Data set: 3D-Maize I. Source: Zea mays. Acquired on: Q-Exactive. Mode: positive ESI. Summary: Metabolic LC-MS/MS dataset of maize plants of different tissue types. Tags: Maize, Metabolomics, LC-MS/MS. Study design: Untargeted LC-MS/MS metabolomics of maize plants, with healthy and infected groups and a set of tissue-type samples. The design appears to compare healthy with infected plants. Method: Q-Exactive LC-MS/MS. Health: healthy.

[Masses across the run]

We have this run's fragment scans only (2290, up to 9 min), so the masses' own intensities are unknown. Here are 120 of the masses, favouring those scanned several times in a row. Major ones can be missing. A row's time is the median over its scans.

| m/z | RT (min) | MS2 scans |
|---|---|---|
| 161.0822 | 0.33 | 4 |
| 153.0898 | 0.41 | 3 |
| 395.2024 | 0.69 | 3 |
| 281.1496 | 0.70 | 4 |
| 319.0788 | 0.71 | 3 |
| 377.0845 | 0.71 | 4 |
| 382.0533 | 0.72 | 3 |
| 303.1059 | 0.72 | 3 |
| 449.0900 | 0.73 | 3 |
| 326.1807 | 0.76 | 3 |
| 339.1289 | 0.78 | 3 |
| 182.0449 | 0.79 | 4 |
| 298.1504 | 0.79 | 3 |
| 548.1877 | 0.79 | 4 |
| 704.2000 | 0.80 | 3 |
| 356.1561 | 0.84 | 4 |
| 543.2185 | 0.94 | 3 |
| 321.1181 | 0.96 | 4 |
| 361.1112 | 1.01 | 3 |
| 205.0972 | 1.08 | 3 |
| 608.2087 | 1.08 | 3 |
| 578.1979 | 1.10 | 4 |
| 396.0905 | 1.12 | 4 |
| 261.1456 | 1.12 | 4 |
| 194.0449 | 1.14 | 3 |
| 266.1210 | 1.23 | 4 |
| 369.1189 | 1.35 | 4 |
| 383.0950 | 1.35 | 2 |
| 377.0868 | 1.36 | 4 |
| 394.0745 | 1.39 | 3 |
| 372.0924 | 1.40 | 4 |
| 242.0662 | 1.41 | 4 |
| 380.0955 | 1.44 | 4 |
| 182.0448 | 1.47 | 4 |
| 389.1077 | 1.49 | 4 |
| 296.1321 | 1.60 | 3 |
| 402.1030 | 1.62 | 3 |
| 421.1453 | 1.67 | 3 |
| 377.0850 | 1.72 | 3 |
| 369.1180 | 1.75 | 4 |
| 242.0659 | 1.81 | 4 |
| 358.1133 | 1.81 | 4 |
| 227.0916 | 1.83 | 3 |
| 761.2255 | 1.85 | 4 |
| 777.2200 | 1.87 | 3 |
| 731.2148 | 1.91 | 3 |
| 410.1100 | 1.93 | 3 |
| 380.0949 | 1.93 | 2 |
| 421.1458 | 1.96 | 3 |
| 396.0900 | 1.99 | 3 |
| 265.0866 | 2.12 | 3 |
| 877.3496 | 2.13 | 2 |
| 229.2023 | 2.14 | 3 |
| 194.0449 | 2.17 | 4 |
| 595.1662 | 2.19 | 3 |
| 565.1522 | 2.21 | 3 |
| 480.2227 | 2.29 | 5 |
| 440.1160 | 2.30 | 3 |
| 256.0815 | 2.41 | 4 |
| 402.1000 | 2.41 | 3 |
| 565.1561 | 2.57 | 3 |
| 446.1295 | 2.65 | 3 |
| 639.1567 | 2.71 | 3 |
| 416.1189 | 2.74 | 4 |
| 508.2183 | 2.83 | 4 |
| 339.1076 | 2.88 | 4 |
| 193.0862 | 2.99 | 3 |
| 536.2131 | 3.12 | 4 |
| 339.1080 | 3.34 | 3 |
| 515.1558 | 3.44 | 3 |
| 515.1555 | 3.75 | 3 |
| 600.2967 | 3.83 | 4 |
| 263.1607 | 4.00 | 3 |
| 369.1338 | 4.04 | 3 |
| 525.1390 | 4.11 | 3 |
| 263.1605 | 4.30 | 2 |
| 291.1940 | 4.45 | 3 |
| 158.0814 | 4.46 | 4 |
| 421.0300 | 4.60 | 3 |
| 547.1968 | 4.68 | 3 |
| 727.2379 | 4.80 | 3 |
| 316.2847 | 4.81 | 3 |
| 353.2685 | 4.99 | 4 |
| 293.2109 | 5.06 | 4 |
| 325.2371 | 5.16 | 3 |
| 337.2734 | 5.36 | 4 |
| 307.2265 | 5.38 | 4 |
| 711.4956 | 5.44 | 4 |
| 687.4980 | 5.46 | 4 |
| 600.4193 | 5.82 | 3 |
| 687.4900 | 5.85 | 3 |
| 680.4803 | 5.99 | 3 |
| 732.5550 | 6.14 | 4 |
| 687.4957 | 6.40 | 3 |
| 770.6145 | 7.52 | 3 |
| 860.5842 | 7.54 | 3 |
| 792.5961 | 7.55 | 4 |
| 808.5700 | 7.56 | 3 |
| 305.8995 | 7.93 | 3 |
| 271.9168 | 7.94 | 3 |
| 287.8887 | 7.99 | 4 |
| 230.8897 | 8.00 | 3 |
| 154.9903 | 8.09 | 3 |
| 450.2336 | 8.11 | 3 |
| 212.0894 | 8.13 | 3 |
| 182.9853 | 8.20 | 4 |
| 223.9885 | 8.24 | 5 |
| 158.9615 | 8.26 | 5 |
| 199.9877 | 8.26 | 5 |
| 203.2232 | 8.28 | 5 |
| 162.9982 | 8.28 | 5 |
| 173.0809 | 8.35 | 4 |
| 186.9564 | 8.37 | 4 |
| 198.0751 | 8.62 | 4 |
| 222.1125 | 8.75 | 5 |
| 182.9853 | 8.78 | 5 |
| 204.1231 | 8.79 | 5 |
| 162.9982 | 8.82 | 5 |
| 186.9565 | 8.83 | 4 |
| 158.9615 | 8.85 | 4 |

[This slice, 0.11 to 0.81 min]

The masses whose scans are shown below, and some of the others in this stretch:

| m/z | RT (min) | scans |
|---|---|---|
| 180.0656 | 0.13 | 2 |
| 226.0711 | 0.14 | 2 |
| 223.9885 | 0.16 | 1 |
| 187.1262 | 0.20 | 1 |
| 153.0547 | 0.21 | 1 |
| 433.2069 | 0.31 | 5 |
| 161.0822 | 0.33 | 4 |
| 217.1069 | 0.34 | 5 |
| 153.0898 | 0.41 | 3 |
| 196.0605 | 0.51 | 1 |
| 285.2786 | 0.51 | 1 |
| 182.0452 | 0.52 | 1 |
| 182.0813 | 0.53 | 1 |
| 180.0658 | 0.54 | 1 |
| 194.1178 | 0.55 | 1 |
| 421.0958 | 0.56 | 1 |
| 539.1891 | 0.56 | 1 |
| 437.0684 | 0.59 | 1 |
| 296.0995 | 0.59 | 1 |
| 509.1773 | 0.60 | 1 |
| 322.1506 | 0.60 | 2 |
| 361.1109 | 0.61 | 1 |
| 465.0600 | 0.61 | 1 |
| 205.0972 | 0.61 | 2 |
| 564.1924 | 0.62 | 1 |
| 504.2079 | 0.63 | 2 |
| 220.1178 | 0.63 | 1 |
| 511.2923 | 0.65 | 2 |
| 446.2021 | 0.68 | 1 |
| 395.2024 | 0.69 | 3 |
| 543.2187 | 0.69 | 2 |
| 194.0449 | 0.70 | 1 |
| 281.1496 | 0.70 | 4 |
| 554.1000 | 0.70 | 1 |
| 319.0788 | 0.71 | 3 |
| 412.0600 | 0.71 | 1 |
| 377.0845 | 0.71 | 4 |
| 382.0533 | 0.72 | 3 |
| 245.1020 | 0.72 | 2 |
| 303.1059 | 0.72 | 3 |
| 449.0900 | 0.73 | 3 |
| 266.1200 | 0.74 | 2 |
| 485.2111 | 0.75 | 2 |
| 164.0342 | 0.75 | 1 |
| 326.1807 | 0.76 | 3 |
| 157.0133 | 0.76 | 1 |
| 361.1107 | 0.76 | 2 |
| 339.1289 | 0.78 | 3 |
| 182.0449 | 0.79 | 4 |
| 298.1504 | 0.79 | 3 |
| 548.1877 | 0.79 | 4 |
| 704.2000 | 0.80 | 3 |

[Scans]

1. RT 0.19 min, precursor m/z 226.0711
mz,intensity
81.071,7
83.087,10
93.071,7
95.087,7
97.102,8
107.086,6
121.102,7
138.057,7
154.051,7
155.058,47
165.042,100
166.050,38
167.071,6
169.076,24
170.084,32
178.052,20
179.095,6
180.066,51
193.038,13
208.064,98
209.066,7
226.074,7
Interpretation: Likely formula C10H11NO5 ([M+H]+, ion C10H12NO5+).
Structure candidates for C10H11NO5 [M+H]+, most likely first: HM2BOA, COc1ccc2c(c1OC)OC(O)C(=O)N2 (0.24); 4-hydroxy-7,8-dimethoxy-1,4-benzoxazin-3-one, COc1ccc2c(c1OC)OCC(=O)N2O (0.06); COc1cc(O)c(NC(=O)C=O)c(OC)c1 (in silico) (0.05); other (0.65)
Annotated peaks: 226.074: C10H12NO5+ (precursor); 193.038: C9H7NO4+•; 180.066: C9H10NO3+ loss of CH2O2; 167.071: C9H11O3+ loss of CHNO2; 166.050: C8H8NO3+ loss of C2H4O2; 165.042: C8H7NO3+•; 155.058: C7H9NO3+•; 107.086: C8H11+; 95.087: C7H11+; 93.071: C7H9+; 81.071: C6H9+

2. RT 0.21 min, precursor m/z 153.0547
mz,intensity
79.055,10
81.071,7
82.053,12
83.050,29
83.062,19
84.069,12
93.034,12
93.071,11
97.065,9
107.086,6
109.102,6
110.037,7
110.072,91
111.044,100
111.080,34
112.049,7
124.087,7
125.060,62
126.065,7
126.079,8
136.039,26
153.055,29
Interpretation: Likely formula C8H8O3 ([M+H]+, ion C8H9O3+).

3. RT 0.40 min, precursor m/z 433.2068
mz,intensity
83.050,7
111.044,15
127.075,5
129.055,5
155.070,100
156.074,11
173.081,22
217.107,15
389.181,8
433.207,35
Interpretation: [M+H]+ of C20H32O10; best candidate, uncertain: 1,4,7,14,17,20-hexaoxacyclohexacosane-8,13,21,26-tetrone, O=C1CCCCC(=O)OCCOCCOC(=O)CCCCC(=O)OCCOCCO1. Class: Carboxylic acids and derivatives.
Structure candidates for C20H32O10 [M+H]+, most likely first: 1,4,7,14,17,20-hexaoxacyclohexacosane-8,13,21,26-tetrone, O=C1CCCCC(=O)OCCOCCOC(=O)CCCCC(=O)OCCOCCO1 (0.67); other (0.33)
Annotated peaks: 433.207: C20H33O10+ (precursor); 389.181: C18H29O9+ loss of C2H4O; 217.107: C10H17O5+; 173.081: C8H13O4+; 155.070: C8H11O3+; 129.055: C6H9O3+; 127.075: C7H11O2+; 111.044: C6H7O2+; 83.050: C5H7O+

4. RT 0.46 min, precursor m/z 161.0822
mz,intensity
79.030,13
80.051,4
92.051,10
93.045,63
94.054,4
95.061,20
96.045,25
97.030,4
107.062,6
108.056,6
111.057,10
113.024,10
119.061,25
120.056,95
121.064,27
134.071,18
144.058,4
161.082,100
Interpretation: Ion formula C8H9N4+; adduct and structure open.
Annotated peaks: 161.082: C8H9N4+ (precursor); 134.071: C7H8N3+ loss of HCN; 121.064: C6H7N3+•; 120.056: C6H6N3+ loss of C2H3N; 119.061: C7H7N2+ loss of CH2N2; 108.056: C5H6N3+ loss of C3H3N; 95.061: C5H7N2+ loss of C3H2N2; 93.045: C5H5N2+ loss of C3H4N2; 79.030: C4H3N2+ loss of C4H6N2

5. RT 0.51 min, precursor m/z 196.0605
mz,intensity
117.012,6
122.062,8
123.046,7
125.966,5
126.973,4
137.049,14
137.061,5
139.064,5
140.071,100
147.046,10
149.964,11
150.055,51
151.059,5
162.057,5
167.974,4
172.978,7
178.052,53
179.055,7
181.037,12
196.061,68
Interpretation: Likely formula C9H9NO4 ([M+H]+, ion C9H10NO4+).
Structure candidates for C9H9NO4 [M+H]+, most likely first: 2-Hydroxy-7-methoxy-2H-1,4-benzoxazin-3(4H)-one, COc1ccc2c(c1)OC(O)C(=O)N2 (0.26); other (0.74)
Annotated peaks: 196.061: C9H10NO4+ (precursor); 181.037: C8H7NO4+•; 150.055: C8H8NO2+ loss of CH2O2; 140.071: C7H10NO2+ loss of C2O2

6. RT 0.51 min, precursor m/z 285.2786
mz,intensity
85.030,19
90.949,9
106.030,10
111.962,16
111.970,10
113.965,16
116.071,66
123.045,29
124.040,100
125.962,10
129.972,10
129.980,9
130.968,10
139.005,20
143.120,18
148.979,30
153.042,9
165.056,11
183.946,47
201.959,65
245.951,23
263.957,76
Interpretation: Ion formula C18H37O2+; adduct and structure open. A better scan would help confirm this. Much of the strong signal is not assigned to this ion.

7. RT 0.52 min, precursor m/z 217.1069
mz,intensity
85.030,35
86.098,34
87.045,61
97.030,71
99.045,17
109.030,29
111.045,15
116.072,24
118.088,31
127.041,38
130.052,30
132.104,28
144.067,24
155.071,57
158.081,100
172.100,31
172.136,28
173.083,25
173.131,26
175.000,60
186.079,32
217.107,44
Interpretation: By mass alone: 155.071 C8H11O3+, 99.045 C5H7O2+, 87.045 C4H7O2+.

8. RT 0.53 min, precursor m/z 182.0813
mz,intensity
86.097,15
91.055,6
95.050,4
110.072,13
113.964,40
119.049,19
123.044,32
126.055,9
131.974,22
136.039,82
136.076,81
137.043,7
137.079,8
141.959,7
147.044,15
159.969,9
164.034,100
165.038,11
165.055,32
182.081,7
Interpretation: Ion formula C9H12NO3+; adduct and structure open.
Annotated peaks: 182.081: C9H12NO3+ (precursor); 165.055: C9H9O3+ loss of NH3; 147.044: C9H7O2+ loss of H2O + NH3; 136.076: C8H10NO+ loss of CH2O2; 136.039: C7H6NO2+ loss of C2H6O; 126.055: C6H8NO2+ loss of C3H4O; 123.044: C7H7O2+ loss of C2H5NO; 119.049: C8H7O+ loss of CH5NO2; 95.050: C6H7O+ loss of C3H5NO2; 91.055: C7H7+ loss of C2H5NO3

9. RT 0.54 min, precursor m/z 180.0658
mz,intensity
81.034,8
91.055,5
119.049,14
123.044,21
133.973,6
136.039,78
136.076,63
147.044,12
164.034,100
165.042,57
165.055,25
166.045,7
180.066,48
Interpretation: Likely formula C9H9NO3 ([M+H]+, ion C9H10NO3+).
Structure candidates for C9H9NO3 [M+H]+, most likely first: Hippuric acid, O=C(O)CNC(=O)c1ccccc1 (0.14); other (0.86)
Annotated peaks: 180.066: C9H10NO3+ (precursor); 165.042: C8H7NO3+•; 164.034: C8H6NO3+ loss of CH4; 136.076: C8H10NO+ loss of CO2; 136.039: C7H6NO2+ loss of C2H4O; 123.044: C7H7O2+ loss of C2H3NO; 119.049: C8H7O+ loss of CH3NO2; 91.055: C7H7+ loss of C2H3NO3; 81.034: C5H5O+ loss of C4H5NO2

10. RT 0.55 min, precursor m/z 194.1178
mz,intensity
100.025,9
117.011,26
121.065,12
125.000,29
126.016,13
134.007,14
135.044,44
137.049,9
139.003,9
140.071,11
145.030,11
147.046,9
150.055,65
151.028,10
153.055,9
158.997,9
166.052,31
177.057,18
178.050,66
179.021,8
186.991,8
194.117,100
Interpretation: Likely formula C11H15NO2 ([M+H]+, ion C11H16NO2+).

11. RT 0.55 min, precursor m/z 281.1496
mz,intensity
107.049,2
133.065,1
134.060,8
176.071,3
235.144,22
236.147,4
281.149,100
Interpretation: Tentative composition C14H21N2O4+.
Structure candidates for C14H20N2O4 [M+H]+, most likely first: CCC(C)C(N=Cc1c(CO)cnc(C)c1O)C(=O)O (0.17); Val-Tyr, CC(C)C(N)C(=O)NC(Cc1ccc(O)cc1)C(=O)O (0.03); other (0.80)
Annotated peaks: 281.149: C14H21N2O4+ (precursor); 235.144: C13H19N2O2+ loss of CH2O2; 176.071: C10H10NO2+; 134.060: C8H8NO+; 133.065: C9H9O+; 107.049: C7H7O+

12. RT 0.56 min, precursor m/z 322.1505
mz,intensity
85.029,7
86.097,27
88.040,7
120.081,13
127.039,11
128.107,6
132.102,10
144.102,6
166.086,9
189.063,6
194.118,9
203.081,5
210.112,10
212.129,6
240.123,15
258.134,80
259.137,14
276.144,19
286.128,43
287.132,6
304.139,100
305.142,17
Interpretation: Likely formula C13H23NO8 ([M+H]+, ion C13H24NO8+). Class: Carboxylic acids and derivatives.
Annotated peaks: 304.139: C13H22NO7+ loss of H2O; 286.128: C13H20NO6+ loss of 2 H2O; 276.144: C12H22NO6+ loss of CH2O2; 258.134: C12H20NO5+ loss of CH2O2 + H2O; 240.123: C12H18NO4+; 212.129: C11H18NO3+; 210.112: C11H16NO3+; 194.118: C11H16NO2+; 166.086: C9H12NO2+; 144.102: C7H14NO2+; 132.102: C6H14NO2+; 128.107: C7H14NO+; 127.039: C6H7O3+; 120.081: C8H10N+; 88.040: C3H6NO2+; 86.097: C5H12N+; 85.029: C4H5O2+

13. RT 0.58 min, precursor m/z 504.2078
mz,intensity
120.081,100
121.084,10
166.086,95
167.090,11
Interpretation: Tentative composition C22H34NO12+. Class: Carboxylic acids and derivatives.
Annotated peaks: 166.086: C9H12NO2+; 120.081: C8H10N+

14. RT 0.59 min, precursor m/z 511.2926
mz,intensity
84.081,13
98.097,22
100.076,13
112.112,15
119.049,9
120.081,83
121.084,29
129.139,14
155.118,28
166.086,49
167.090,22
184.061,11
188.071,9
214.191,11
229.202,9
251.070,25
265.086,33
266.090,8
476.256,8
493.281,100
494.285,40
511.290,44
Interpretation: Likely formula C28H38N4O5 ([M+H]+, ion C28H39N4O5+).
Annotated peaks: 511.290: C28H39N4O5+ (precursor); 493.281: C28H37N4O4+ loss of H2O; 476.256: C28H34N3O4+ loss of H2O + NH3; 265.086: C17H13O3+; 251.070: C16H11O3+; 229.202: C11H25N4O+; 214.191: C11H24N3O+; 188.071: C11H10NO2+; 184.061: C8H10NO4+; 166.086: C9H12NO2+; 155.118: C8H15N2O+; 129.139: C7H17N2+; 120.081: C8H10N+; 119.049: C8H7O+; 112.112: C7H14N+; 100.076: C5H10NO+; 98.097: C6H12N+; 84.081: C5H10N+

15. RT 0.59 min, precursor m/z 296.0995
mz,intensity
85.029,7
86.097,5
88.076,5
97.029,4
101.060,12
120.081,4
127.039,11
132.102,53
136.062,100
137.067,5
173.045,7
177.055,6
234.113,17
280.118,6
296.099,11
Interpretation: Likely formula C11H13N5O5 ([M+H]+, ion C11H14N5O5+). Class: Purine nucleosides.
Annotated peaks: 296.099: C11H14N5O5+ (precursor); 173.045: C7H9O5+; 136.062: C5H6N5+; 127.039: C6H7O3+; 120.081: C8H10N+; 101.060: C5H9O2+; 97.029: C5H5O2+; 88.076: C4H10NO+; 85.029: C4H5O2+

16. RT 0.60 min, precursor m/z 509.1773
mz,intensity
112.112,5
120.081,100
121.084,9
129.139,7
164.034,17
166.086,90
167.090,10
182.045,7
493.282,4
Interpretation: Tentative formulas, best first: C24H33N2O6S2+, score 0.11. By mass alone: 129.139 C7H17N2+, 120.081 C8H10N+, 112.112 C7H14N+. Often a marker: 120.081 (phenylalanine immonium); isomers are possible.

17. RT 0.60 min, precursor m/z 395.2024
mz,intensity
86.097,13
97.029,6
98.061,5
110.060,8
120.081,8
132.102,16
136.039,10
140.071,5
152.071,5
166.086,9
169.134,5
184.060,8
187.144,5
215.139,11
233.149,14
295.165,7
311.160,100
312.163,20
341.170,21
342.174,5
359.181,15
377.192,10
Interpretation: Likely formula C16H30N2O9 ([M+H]+, ion C16H31N2O9+). Class: Carboxylic acids and derivatives.
Annotated peaks: 377.192: C16H29N2O8+ loss of H2O; 359.181: C16H27N2O7+ loss of 2 H2O; 341.170: C16H25N2O6+ loss of 3 H2O; 311.160: C15H23N2O5+; 295.165: C15H23N2O4+; 233.149: C10H21N2O4+; 215.139: C10H19N2O3+; 187.144: C9H19N2O2+; 184.060: C8H10NO4+; 169.134: C9H17N2O+; 166.086: C9H12NO2+; 152.071: C8H10NO2+; 140.071: C7H10NO2+; 136.039: C7H6NO2+; 132.102: C6H14NO2+; 120.081: C8H10N+; 110.060: C6H8NO+; 98.061: C5H8NO+; 97.029: C5H5O2+; 86.097: C5H12N+

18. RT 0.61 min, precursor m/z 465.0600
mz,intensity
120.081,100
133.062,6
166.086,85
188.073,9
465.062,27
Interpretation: By mass alone: 120.081 C8H10N+. Often a marker: 120.081 (phenylalanine immonium); isomers are possible.

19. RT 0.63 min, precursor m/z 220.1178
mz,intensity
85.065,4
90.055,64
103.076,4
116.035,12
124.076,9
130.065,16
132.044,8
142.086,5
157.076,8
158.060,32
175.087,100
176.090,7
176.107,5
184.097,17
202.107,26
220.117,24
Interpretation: C9H17NO5, seen as [M+H]+; assigned to pantothenic acid, CC(C)(CO)C(O)C(=O)NCCC(=O)O.
Structure candidates for C9H17NO5 [M+H]+, most likely first: pantothenic acid, CC(C)(CO)C(O)C(=O)NCCC(=O)O (0.93); other (0.07)
Annotated peaks: 220.117: C9H18NO5+ (precursor); 202.107: C9H16NO4+ loss of H2O; 184.097: C9H14NO3+ loss of 2 H2O; 142.086: C7H12NO2+ loss of C2H6O3; 132.044: C8H6NO+; 130.065: C9H8N+; 124.076: C7H10NO+; 116.035: C4H6NO3+ (piece *C(=O)NCCC(=O)O); 103.076: C5H11O2+ (piece *C(O)C(C)(C)CO); 90.055: C3H8NO2+; 85.065: C5H9O+

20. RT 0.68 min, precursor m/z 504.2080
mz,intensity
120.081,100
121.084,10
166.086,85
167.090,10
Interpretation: Tentative composition C22H34NO12+.
Annotated peaks: 166.086: C9H12NO2+; 120.081: C8H10N+

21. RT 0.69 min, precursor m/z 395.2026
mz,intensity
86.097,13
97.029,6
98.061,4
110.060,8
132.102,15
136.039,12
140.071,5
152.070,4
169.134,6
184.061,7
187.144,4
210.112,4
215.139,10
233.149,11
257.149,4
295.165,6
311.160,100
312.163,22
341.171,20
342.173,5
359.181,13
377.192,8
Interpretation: Likely formula C16H30N2O9 ([M+H]+, ion C16H31N2O9+). Class: Carboxylic acids and derivatives.
Annotated peaks: 377.192: C16H29N2O8+ loss of H2O; 341.171: C16H25N2O6+ loss of 3 H2O; 311.160: C15H23N2O5+; 295.165: C15H23N2O4+; 257.149: C12H21N2O4+; 233.149: C10H21N2O4+; 215.139: C10H19N2O3+; 210.112: C11H16NO3+; 187.144: C9H19N2O2+; 184.061: C8H10NO4+; 169.134: C9H17N2O+; 152.070: C8H10NO2+; 140.071: C7H10NO2+; 136.039: C7H6NO2+; 132.102: C6H14NO2+; 110.060: C6H8NO+; 98.061: C5H8NO+; 97.029: C5H5O2+; 86.097: C5H12N+

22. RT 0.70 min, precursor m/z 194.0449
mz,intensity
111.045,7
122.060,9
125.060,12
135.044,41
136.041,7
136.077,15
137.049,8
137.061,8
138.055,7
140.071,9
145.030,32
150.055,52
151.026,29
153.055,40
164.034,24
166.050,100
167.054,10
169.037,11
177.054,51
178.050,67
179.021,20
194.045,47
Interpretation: Ion formula C9H8NO4+; adduct and structure open.
Annotated peaks: 194.045: C9H8NO4+ (precursor); 179.021: C8H5NO4+•; 169.037: C7H7NO4+•; 166.050: C8H8NO3+ loss of CO; 164.034: C8H6NO3+ loss of CH2O; 151.026: C7H5NO3+•; 150.055: C8H8NO2+ loss of CO2; 138.055: C7H8NO2+ loss of C2O2; 135.044: C8H7O2+ loss of CHNO2; 122.060: C7H8NO+ loss of C2O3; 111.045: C6H7O2+ loss of C3HNO2

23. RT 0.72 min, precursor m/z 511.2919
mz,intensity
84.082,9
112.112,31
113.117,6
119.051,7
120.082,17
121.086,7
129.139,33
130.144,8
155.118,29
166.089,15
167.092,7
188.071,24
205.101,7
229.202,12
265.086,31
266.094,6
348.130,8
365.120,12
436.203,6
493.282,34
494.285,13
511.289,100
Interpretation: Losses from the precursor: H2O to 493.282. By mass alone: 129.139 C7H17N2+, 112.112 C7H14N+.

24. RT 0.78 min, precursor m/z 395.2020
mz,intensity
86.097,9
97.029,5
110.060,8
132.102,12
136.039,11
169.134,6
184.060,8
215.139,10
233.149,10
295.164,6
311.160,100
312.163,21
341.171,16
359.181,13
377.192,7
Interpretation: Likely formula C16H30N2O9 ([M+H]+, ion C16H31N2O9+).
Annotated peaks: 377.192: C16H29N2O8+ loss of H2O; 359.181: C16H27N2O7+ loss of 2 H2O; 341.171: C16H25N2O6+ loss of 3 H2O; 311.160: C15H23N2O5+; 233.149: C10H21N2O4+; 215.139: C10H19N2O3+; 184.060: C8H10NO4+; 169.134: C9H17N2O+; 136.039: C7H6NO2+; 132.102: C6H14NO2+; 110.060: C6H8NO+; 97.029: C5H5O2+; 86.097: C5H12N+

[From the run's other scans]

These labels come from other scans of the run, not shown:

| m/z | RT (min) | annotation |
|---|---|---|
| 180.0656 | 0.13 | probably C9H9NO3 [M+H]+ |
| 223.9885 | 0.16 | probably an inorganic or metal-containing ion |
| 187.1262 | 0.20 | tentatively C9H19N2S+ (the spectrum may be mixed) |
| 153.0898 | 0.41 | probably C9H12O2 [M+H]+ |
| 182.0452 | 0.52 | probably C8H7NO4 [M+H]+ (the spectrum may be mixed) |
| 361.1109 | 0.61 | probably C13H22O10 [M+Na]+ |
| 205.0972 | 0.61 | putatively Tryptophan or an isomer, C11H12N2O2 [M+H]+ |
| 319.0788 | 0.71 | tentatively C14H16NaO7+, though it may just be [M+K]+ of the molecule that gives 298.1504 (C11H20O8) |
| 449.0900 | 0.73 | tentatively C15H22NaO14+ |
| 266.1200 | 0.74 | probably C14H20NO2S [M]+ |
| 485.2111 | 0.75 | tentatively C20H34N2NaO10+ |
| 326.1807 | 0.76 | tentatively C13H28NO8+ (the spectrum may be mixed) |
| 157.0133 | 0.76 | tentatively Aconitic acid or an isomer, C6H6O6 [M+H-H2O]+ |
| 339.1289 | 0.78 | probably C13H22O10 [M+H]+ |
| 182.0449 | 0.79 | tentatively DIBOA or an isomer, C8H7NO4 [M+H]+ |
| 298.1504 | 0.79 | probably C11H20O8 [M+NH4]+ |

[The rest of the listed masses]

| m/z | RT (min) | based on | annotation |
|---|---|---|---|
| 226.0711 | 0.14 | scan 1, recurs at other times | probably C10H11NO5 [M+H]+ (perhaps background, or a peak's tail) |
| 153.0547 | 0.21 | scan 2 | probably C8H8O3 [M+H]+ |
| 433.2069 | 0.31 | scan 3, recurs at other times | tentatively 1,4,7,14,17,20-hexaoxacyclohexacosane-8,13,21,26-tetrone, C20H32O10 [M+H]+, usually a lab contaminant (perhaps background, or a peak's tail) |
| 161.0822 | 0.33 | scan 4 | C8H9N4+ |
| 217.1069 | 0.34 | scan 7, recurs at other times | unassigned (perhaps background, or a peak's tail) |
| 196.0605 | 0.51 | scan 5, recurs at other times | probably C9H9NO4 [M+H]+ (perhaps background, or a peak's tail) |
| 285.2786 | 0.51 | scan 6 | probably C18H37O2+ (the spectrum may be mixed) |
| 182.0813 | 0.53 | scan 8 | C9H12NO3+ |
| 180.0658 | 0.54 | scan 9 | probably C9H9NO3 [M+H]+ |
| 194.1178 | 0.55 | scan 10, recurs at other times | probably C11H15NO2 [M+H]+ (perhaps background, or a peak's tail) |
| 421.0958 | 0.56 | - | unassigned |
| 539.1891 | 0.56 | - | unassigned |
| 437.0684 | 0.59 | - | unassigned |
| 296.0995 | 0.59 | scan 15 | probably C11H13N5O5 [M+H]+ |
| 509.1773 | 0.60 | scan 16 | unassigned |
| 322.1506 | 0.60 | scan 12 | probably C13H23NO8 [M+H]+ |
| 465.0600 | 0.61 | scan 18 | unassigned |
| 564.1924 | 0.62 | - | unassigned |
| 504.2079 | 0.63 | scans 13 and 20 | tentatively C22H34NO12+ |
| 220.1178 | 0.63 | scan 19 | pantothenic acid, C9H17NO5 [M+H]+ |
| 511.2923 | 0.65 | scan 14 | probably C28H38N4O5 [M+H]+ |
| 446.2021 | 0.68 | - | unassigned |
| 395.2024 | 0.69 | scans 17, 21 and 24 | probably C16H30N2O9 [M+H]+ |
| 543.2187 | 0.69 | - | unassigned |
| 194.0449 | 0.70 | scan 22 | C9H8NO4+ |
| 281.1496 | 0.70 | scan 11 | tentatively C14H21N2O4+ |
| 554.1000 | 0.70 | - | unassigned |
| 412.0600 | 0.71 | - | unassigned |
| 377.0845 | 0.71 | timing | probably [M+K]+ of the molecule that gives 339.1289 (C13H22O10) |
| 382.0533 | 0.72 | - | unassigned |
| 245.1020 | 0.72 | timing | probably [M+H-2H2O]+ of the molecule that gives 298.1504 (C11H20O8) |
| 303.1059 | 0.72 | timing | probably [M+Na]+ of the molecule that gives 298.1504 (C11H20O8) |
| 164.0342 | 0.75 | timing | probably [M+H-H2O]+ of the molecule that gives 182.0449 (tentatively DIBOA or an isomer) |
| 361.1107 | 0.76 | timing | probably [M+Na]+ of the molecule that gives 339.1289 (C13H22O10) |
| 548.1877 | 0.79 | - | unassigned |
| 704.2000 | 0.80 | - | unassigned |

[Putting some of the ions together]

- At 0.78 min, 3 masses probably come from one molecule, C13H22O10: 339.1289 [M+H]+, 361.1107 [M+Na]+ and 377.0845 [M+K]+.
- At 0.79 min, 2 masses probably come from one molecule, tentatively DIBOA or an isomer (C8H7NO4): 182.0449 [M+H]+ and 164.0342 [M+H-H2O]+.
- At 0.79 min, 3 masses probably come from one molecule, C11H20O8: 298.1504 [M+NH4]+, 303.1059 [M+Na]+ and 245.1020 [M+H-2H2O]+.